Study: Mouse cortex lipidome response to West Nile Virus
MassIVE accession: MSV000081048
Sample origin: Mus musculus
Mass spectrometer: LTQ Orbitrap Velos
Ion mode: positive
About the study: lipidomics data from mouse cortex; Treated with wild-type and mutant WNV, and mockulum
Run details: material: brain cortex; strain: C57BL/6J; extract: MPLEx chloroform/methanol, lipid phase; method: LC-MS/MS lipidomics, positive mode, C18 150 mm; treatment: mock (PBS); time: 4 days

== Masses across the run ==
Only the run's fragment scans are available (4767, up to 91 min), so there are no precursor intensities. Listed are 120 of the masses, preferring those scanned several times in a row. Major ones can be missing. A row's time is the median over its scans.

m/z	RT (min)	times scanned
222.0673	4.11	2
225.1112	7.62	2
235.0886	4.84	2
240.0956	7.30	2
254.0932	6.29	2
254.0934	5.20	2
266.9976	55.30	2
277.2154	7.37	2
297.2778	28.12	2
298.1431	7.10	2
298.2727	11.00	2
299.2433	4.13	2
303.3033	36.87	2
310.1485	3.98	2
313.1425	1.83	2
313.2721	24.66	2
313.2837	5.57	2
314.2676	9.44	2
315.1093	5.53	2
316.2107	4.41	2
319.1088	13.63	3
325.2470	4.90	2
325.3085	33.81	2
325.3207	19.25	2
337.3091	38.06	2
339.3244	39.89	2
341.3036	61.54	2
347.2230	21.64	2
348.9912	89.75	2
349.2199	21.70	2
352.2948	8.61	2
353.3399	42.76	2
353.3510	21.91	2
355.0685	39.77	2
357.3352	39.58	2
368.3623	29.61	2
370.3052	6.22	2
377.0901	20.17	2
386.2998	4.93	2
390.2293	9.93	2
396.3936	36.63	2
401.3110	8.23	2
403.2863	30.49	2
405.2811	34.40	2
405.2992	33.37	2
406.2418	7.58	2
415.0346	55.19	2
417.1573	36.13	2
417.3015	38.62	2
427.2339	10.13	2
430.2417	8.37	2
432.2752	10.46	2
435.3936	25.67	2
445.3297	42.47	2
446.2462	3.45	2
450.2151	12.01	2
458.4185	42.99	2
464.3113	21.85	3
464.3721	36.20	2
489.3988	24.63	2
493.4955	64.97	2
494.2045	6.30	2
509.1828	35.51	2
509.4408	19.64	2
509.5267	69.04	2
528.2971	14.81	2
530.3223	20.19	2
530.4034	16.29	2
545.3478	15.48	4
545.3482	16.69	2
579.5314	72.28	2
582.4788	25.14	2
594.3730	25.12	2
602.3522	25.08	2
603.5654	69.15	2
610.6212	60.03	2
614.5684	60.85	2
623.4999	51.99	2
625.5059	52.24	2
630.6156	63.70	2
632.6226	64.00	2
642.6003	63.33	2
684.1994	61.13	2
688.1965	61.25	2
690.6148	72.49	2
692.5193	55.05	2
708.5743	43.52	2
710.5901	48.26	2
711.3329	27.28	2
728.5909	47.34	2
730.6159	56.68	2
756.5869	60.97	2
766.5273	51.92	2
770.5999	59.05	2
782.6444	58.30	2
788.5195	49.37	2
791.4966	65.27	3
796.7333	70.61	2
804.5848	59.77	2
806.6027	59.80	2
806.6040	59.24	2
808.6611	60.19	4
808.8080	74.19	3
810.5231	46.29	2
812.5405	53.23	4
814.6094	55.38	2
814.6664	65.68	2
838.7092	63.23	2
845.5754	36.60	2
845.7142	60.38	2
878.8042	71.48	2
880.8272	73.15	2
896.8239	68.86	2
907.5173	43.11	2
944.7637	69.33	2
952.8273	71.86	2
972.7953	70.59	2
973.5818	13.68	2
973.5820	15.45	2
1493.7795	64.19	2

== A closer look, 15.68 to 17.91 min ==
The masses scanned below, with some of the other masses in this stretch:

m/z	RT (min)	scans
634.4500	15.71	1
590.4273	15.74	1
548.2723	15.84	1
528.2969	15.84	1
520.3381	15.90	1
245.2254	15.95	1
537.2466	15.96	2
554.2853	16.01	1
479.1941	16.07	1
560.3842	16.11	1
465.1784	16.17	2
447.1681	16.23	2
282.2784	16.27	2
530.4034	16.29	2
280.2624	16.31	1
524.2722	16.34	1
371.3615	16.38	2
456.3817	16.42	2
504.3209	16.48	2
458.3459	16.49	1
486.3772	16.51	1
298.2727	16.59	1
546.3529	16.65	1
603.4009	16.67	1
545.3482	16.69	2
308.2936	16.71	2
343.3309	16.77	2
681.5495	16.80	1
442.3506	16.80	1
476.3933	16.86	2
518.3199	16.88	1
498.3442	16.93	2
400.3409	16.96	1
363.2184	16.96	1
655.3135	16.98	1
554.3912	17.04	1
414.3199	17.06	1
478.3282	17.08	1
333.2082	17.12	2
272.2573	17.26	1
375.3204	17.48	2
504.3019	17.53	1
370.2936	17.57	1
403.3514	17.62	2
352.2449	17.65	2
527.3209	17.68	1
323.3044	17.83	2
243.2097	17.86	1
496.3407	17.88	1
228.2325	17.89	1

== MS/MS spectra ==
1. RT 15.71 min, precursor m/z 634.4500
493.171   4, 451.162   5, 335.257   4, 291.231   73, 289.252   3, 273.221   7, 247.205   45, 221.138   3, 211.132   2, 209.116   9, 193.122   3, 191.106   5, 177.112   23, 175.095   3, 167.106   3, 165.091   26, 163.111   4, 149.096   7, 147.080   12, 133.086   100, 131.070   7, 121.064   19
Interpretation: Tentatively Nonoxynol-9, CCCCCCCCCc1ccc(OCCOCCOCCOCCOCCOCCOCCOCCOCCO)cc1 (C33H60O10, [M+NH4]+).
Structure candidates for C33H60O10 [M+NH4]+, most likely first: Nonoxynol-9, CCCCCCCCCc1ccc(OCCOCCOCCOCCOCCOCCOCCOCCOCCO)cc1 66%; CCC(C)CC(C)(CC)c1ccc(OCCOCCOCCOCCOCCOCCOCCOCCOCCO)cc1 6%; CCC(C)CCC(CC)c1ccc(OCCOCCOCCOCCOCCOCCOCCOCCOCCO)cc1 5%; CCCCCCC(C)(C)c1ccc(OCCOCCOCCOCCOCCOCCOCCOCCOCCO)cc1 4%; other 19%
Fragment ions: m/z 335.257 C21H35O3+; m/z 291.231 C19H31O2+; m/z 273.221 C19H29O+; m/z 247.205 C17H27O+; m/z 209.116 C12H17O3+; m/z 191.106 C12H15O2+; m/z 177.112 C8H17O4+; m/z 165.091 C10H13O2+; m/z 163.111 C11H15O+; m/z 149.096 C10H13O+; m/z 147.080 C10H11O+; m/z 133.086 C6H13O3+; m/z 131.070 C6H11O3+; m/z 121.064 C8H9O+

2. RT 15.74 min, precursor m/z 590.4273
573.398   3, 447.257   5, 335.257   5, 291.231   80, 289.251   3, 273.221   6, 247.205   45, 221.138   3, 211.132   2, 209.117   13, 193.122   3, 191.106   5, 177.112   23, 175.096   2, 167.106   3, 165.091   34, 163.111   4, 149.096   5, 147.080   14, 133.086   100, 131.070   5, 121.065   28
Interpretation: [M+NH4]+ of C31H56O9; a weak lead is CCCCCCCCCc1ccc(OCCOCCOCCOCCOCCOCCOCCOCCO)cc1 or something close to it.
Structure candidates for C31H56O9 [M+NH4]+, most likely first: CCCCCCCCCc1ccc(OCCOCCOCCOCCOCCOCCOCCOCCO)cc1 32%; CCCCCCC(C)(C)c1ccc(OCCOCCOCCOCCOCCOCCOCCOCCO)cc1 6%; CCC(C)CCC(CC)c1ccc(OCCOCCOCCOCCOCCOCCOCCOCCO)cc1 4%; CCCCC(CCCC)c1ccc(OCCOCCOCCOCCOCCOCCOCCOCCO)cc1 4%; CCCCCC(C)(CC)c1ccc(OCCOCCOCCOCCOCCOCCOCCOCCO)cc1 3%; other 51%
Fragment ions: m/z 447.257 C22H39O9+; m/z 291.231 C19H31O2+; m/z 273.221 C19H29O+; m/z 247.205 C17H27O+; m/z 209.117 C12H17O3+; m/z 191.106 C12H15O2+; m/z 165.091 C10H13O2+; m/z 149.096 C10H13O+; m/z 147.080 C10H11O+; m/z 131.070 C6H11O3+; m/z 121.065 C8H9O+

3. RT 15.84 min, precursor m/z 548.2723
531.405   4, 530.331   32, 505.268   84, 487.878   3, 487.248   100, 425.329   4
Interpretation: Ion formula C27H44NNaO7P+; adduct and structure open. A better scan would help confirm this.

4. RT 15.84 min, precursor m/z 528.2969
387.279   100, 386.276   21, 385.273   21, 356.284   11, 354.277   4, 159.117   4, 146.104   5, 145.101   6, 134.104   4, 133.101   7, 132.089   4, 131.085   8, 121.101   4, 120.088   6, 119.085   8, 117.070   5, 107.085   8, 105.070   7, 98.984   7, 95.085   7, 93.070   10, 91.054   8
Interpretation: Tentative composition C27H45NO7P+. The selected precursor is its M+2 isotope peak.

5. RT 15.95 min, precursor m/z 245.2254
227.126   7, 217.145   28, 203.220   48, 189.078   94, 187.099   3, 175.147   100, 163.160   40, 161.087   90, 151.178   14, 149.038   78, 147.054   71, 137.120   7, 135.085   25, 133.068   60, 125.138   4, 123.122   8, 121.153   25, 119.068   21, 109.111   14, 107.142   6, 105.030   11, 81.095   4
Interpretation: Ion formula C18H29+; adduct and structure open. A better scan would help confirm this. Much of the strong signal is not assigned to this ion.

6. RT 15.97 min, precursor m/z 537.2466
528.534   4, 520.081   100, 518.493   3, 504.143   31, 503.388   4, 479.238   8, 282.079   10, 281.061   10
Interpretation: Likely siloxane background ion. A better scan would help confirm this.

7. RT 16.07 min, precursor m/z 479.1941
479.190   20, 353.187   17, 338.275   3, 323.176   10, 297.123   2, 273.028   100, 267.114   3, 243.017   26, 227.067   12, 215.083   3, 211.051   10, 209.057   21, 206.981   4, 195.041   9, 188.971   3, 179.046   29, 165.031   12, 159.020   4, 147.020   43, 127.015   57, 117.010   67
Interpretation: Ion C21H37O8P2+, likely [M+H]+ of C21H36O8P2; structure open.
Structure candidates for C21H36O8P2 [M+H]+, most likely first: COP(=O)(OC)OCC1(CO)COP(Oc2ccc(C(C)(C)C)cc2C(C)(C)C)OC1 (in silico) 13%; other 87%
Fragment ions: m/z 479.190 precursor; m/z 353.187 C19H30O4P+; m/z 323.176 C18H28O3P+; m/z 273.028 C7H15O7P2+; m/z 243.017 C6H13O6P2+; m/z 211.051 C10H12O3P+; m/z 209.057 C7H14O5P+; m/z 206.981 C2H9O7P2+; m/z 195.041 C6H12O5P+; m/z 179.046 C6H12O4P+; m/z 165.031 C5H10O4P+; m/z 159.020 C6H8O3P+; m/z 147.020 C5H8O3P+; m/z 127.015 C2H8O4P+

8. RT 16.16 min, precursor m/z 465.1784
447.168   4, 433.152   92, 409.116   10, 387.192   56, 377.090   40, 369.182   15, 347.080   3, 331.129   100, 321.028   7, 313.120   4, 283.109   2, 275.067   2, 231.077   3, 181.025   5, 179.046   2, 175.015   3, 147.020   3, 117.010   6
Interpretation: Losses from the precursor: CH4O to 433.152, C4H8 to 409.116. Candidate ion formulas, none certain: C20H35O8P2+ 0.59. The first would be C20H34O8P2 as [M+H]+. Assuming C20H35O8P2+: assigned product ions: 433.152 C19H31O7P2+, 409.116 C16H27O8P2+, 377.090 C15H23O7P2+, 369.182 C19H30O5P+, 321.028 C11H15O7P2+, 313.120 C15H22O5P+, 181.025 C5H10O5P+.

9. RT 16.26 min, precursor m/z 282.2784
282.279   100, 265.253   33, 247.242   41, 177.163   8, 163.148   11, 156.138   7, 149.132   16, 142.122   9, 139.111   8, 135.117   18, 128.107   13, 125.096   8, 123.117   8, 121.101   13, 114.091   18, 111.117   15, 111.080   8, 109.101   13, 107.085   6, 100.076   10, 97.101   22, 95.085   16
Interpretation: Tentatively the lipid FA 18:1 amide (C18H35NO, [M+H]+).
Fragment ions: m/z 282.279 precursor; m/z 265.253 C18H33O+ (NH3 lost); m/z 247.242 C18H31+ (H2O + NH3 lost); m/z 156.138 C9H18NO+; m/z 149.132 C11H17+; m/z 142.122 C8H16NO+; m/z 139.111 C9H15O+; m/z 135.117 C10H15+; m/z 128.107 C7H14NO+; m/z 125.096 C8H13O+; m/z 123.117 C9H15+; m/z 121.101 C9H13+; m/z 114.091 C6H12NO+; m/z 111.117 C8H15+; m/z 111.080 C7H11O+; m/z 109.101 C8H13+; m/z 107.085 C8H11+; m/z 100.076 C5H10NO+; m/z 97.101 C7H13+; m/z 95.085 C7H11+

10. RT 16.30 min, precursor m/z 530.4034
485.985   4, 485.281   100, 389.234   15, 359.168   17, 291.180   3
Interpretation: Tentative composition C29H56NO7+. A better scan would help confirm this. Much of the strong signal is not assigned to this ion.

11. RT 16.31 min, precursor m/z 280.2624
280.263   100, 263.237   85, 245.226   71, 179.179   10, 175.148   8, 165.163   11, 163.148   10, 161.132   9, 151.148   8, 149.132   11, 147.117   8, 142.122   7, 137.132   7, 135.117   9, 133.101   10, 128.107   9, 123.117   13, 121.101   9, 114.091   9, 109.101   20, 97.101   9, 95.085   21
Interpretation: Tentatively the lipid FA 18:2 amide (C18H33NO, [M+H]+).
Fragment ions: m/z 280.263 precursor; m/z 263.237 C18H31O+ (NH3 lost); m/z 245.226 C18H29+ (H2O + NH3 lost); m/z 179.179 C13H23+; m/z 165.163 C12H21+; m/z 163.148 C12H19+; m/z 151.148 C11H19+; m/z 149.132 C11H17+; m/z 147.117 C11H15+; m/z 142.122 C8H16NO+; m/z 137.132 C10H17+; m/z 135.117 C10H15+; m/z 133.101 C10H13+; m/z 128.107 C7H14NO+; m/z 123.117 C9H15+; m/z 121.101 C9H13+; m/z 114.091 C6H12NO+; m/z 109.101 C8H13+; m/z 97.101 C7H13+; m/z 95.085 C7H11+

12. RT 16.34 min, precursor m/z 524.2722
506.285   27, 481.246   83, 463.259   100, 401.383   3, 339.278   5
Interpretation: Tentative composition C29H38N3O6+. A better scan would help confirm this.
Fragment ions: m/z 481.246 C28H35NO6+•; m/z 463.259 C28H35N2O4+ (CH3NO2 lost); m/z 339.278 C23H35N2+

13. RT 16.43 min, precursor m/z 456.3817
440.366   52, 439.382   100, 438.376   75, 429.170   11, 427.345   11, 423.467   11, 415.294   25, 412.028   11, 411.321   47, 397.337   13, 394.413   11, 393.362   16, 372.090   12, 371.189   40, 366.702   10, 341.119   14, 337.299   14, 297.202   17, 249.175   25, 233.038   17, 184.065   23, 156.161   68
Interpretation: Tentative composition C30H50NO2+.

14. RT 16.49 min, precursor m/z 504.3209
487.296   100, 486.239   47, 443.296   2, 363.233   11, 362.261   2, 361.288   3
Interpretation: Tentatively CC(C)(C)c1cc2c(c(C(C)(C)C)c1)OP(=O)(O)Oc1c(cc(C(C)(C)C)cc1C(C)(C)C)C2 (C29H43O4P, [M+NH4]+). A better scan would help confirm this.
Structure candidates for C29H43O4P [M+NH4]+, most likely first: CC(C)(C)c1cc2c(c(C(C)(C)C)c1)OP(=O)(O)Oc1c(cc(C(C)(C)C)cc1C(C)(C)C)C2 51%; other 49%
Fragment ions: m/z 487.296 C29H44O4P+ (NH3 lost)

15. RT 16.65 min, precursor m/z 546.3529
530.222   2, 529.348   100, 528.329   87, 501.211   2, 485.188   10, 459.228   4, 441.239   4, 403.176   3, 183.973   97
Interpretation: Ion formula C28H53NO7P+; adduct and structure open. A better scan would help confirm this. Much of the strong signal is not assigned to this ion.

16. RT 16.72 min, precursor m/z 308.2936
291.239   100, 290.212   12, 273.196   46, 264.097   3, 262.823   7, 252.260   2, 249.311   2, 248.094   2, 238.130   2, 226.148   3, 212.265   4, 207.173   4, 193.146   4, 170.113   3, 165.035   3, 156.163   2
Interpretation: Ion formula C20H38NO+; adduct and structure open. A better scan would help confirm this. Much of the strong signal is not assigned to this ion.

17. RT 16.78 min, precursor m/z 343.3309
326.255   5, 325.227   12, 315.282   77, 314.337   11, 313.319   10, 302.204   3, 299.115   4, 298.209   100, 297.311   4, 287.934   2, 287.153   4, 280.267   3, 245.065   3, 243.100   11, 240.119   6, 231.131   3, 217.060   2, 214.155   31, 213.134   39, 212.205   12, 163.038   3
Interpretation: Tentative composition C20H43N2O2+. A better scan would help confirm this. Much of the strong signal is not assigned to this ion.

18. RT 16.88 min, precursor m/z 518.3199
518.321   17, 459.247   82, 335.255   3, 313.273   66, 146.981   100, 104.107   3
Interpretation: Tentatively the lipid LPC 16:0 (C24H50NO7P, [M+Na]+).
Fragment ions: m/z 518.321 precursor; m/z 459.247 C21H41NaO7P+ (C3H9N lost); m/z 313.273 C19H37O3+; m/z 146.981 C2H5NaO4P+

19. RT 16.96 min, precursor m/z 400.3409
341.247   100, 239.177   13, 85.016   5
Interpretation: Tentative composition C23H46NO4+. Much of the strong signal is not assigned to this ion.

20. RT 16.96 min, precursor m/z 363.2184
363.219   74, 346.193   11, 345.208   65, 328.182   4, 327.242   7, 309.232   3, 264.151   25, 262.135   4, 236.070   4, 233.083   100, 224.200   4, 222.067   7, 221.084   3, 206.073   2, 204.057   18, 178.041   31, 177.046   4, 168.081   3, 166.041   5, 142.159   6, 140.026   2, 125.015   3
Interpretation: Ion C21H32ClN2O+, likely [M+H]+ of C21H31ClN2O; structure open.
Fragment ions: m/z 363.219 precursor; m/z 346.193 C21H29ClNO+ (NH3 lost); m/z 345.208 C21H30ClN2+ (H2O lost); m/z 327.242 C21H31N2O+ (HCl lost); m/z 264.151 C16H23ClN+ (C5H9NO lost); m/z 233.083 C13H14ClN2+; m/z 222.067 C12H13ClNO+; m/z 204.057 C12H11ClN+; m/z 178.041 C10H9ClN+; m/z 166.041 C9H9ClN+; m/z 142.159 C9H20N+

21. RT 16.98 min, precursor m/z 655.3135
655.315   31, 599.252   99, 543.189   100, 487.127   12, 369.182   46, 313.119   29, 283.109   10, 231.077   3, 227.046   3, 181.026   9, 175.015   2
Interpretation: Losses from the precursor: C4H8 to 599.252. Candidate ion formulas, none certain: C40H44N2NaO5+ 0.18.

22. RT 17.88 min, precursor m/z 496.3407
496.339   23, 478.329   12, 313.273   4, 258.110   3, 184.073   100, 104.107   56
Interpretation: Ion formula C24H51NO7P+; adduct and structure open. Class: Glycerophospholipids.
Fragment ions: m/z 496.339 precursor; m/z 478.329 C24H49NO6P+ (H2O lost); m/z 184.073 C5H15NO4P+; m/z 104.107 C5H14NO+

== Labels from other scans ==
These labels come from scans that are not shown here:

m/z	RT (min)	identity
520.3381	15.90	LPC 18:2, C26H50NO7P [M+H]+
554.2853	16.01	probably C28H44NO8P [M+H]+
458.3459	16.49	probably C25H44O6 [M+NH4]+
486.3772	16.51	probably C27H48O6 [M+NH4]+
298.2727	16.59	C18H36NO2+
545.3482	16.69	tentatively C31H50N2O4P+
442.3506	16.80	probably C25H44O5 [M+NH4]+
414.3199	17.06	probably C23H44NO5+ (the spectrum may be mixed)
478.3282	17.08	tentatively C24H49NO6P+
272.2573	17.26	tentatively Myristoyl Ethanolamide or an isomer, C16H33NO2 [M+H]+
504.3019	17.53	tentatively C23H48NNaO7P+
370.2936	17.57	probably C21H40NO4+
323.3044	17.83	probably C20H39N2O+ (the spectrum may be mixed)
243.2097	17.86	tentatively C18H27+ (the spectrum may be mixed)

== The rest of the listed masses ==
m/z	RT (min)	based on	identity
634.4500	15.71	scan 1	tentatively Nonoxynol-9, C33H60O10 [M+NH4]+, usually a lab contaminant
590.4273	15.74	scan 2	tentatively CCCCCCCCCc1ccc(OCCOCCOCCOCCOCCOCCOCCOCCO)cc1 or an isomer, C31H56O9 [M+NH4]+, usually a lab contaminant
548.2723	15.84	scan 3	probably C27H44NNaO7P+
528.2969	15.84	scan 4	perhaps an isotope peak of C27H45NO7P+
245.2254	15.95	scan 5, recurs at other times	probably C18H29+ (the spectrum may be mixed) (perhaps background, or a peak's tail)
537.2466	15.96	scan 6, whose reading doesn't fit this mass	no label
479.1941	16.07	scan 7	probably C21H36O8P2 [M+H]+
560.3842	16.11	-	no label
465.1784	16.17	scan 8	no label
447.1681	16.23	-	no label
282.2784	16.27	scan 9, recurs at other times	tentatively FA 18:1 amide, C18H35NO [M+H]+, usually a lab contaminant (perhaps background, or a peak's tail)
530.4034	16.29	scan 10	tentatively C29H56NO7+ (the spectrum may be mixed)
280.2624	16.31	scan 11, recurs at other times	tentatively FA 18:2 amide, C18H33NO [M+H]+ (perhaps background, or a peak's tail)
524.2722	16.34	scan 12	tentatively C29H38N3O6+
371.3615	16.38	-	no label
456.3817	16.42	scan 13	tentatively C30H50NO2+
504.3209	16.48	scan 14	tentatively CC(C)(C)c1cc2c(c(C(C)(C)C)c1)OP(=O)(O)Oc1c(cc(C(C)(C)C)cc1C(C)(C)C)C2, C29H43O4P [M+NH4]+, usually a lab contaminant
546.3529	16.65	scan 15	probably C28H53NO7P+ (the spectrum may be mixed)
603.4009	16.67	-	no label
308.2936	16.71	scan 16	probably C20H38NO+ (the spectrum may be mixed)
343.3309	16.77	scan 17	tentatively C20H43N2O2+ (the spectrum may be mixed)
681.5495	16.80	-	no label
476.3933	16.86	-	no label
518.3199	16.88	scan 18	tentatively LPC 16:0, C24H50NO7P [M+Na]+
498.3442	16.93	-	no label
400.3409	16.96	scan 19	tentatively C23H46NO4+ (the spectrum may be mixed)
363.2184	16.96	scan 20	probably C21H31ClN2O [M+H]+
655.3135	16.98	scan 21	no label
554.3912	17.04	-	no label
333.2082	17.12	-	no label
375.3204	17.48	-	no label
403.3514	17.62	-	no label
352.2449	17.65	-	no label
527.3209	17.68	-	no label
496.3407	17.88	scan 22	C24H51NO7P+
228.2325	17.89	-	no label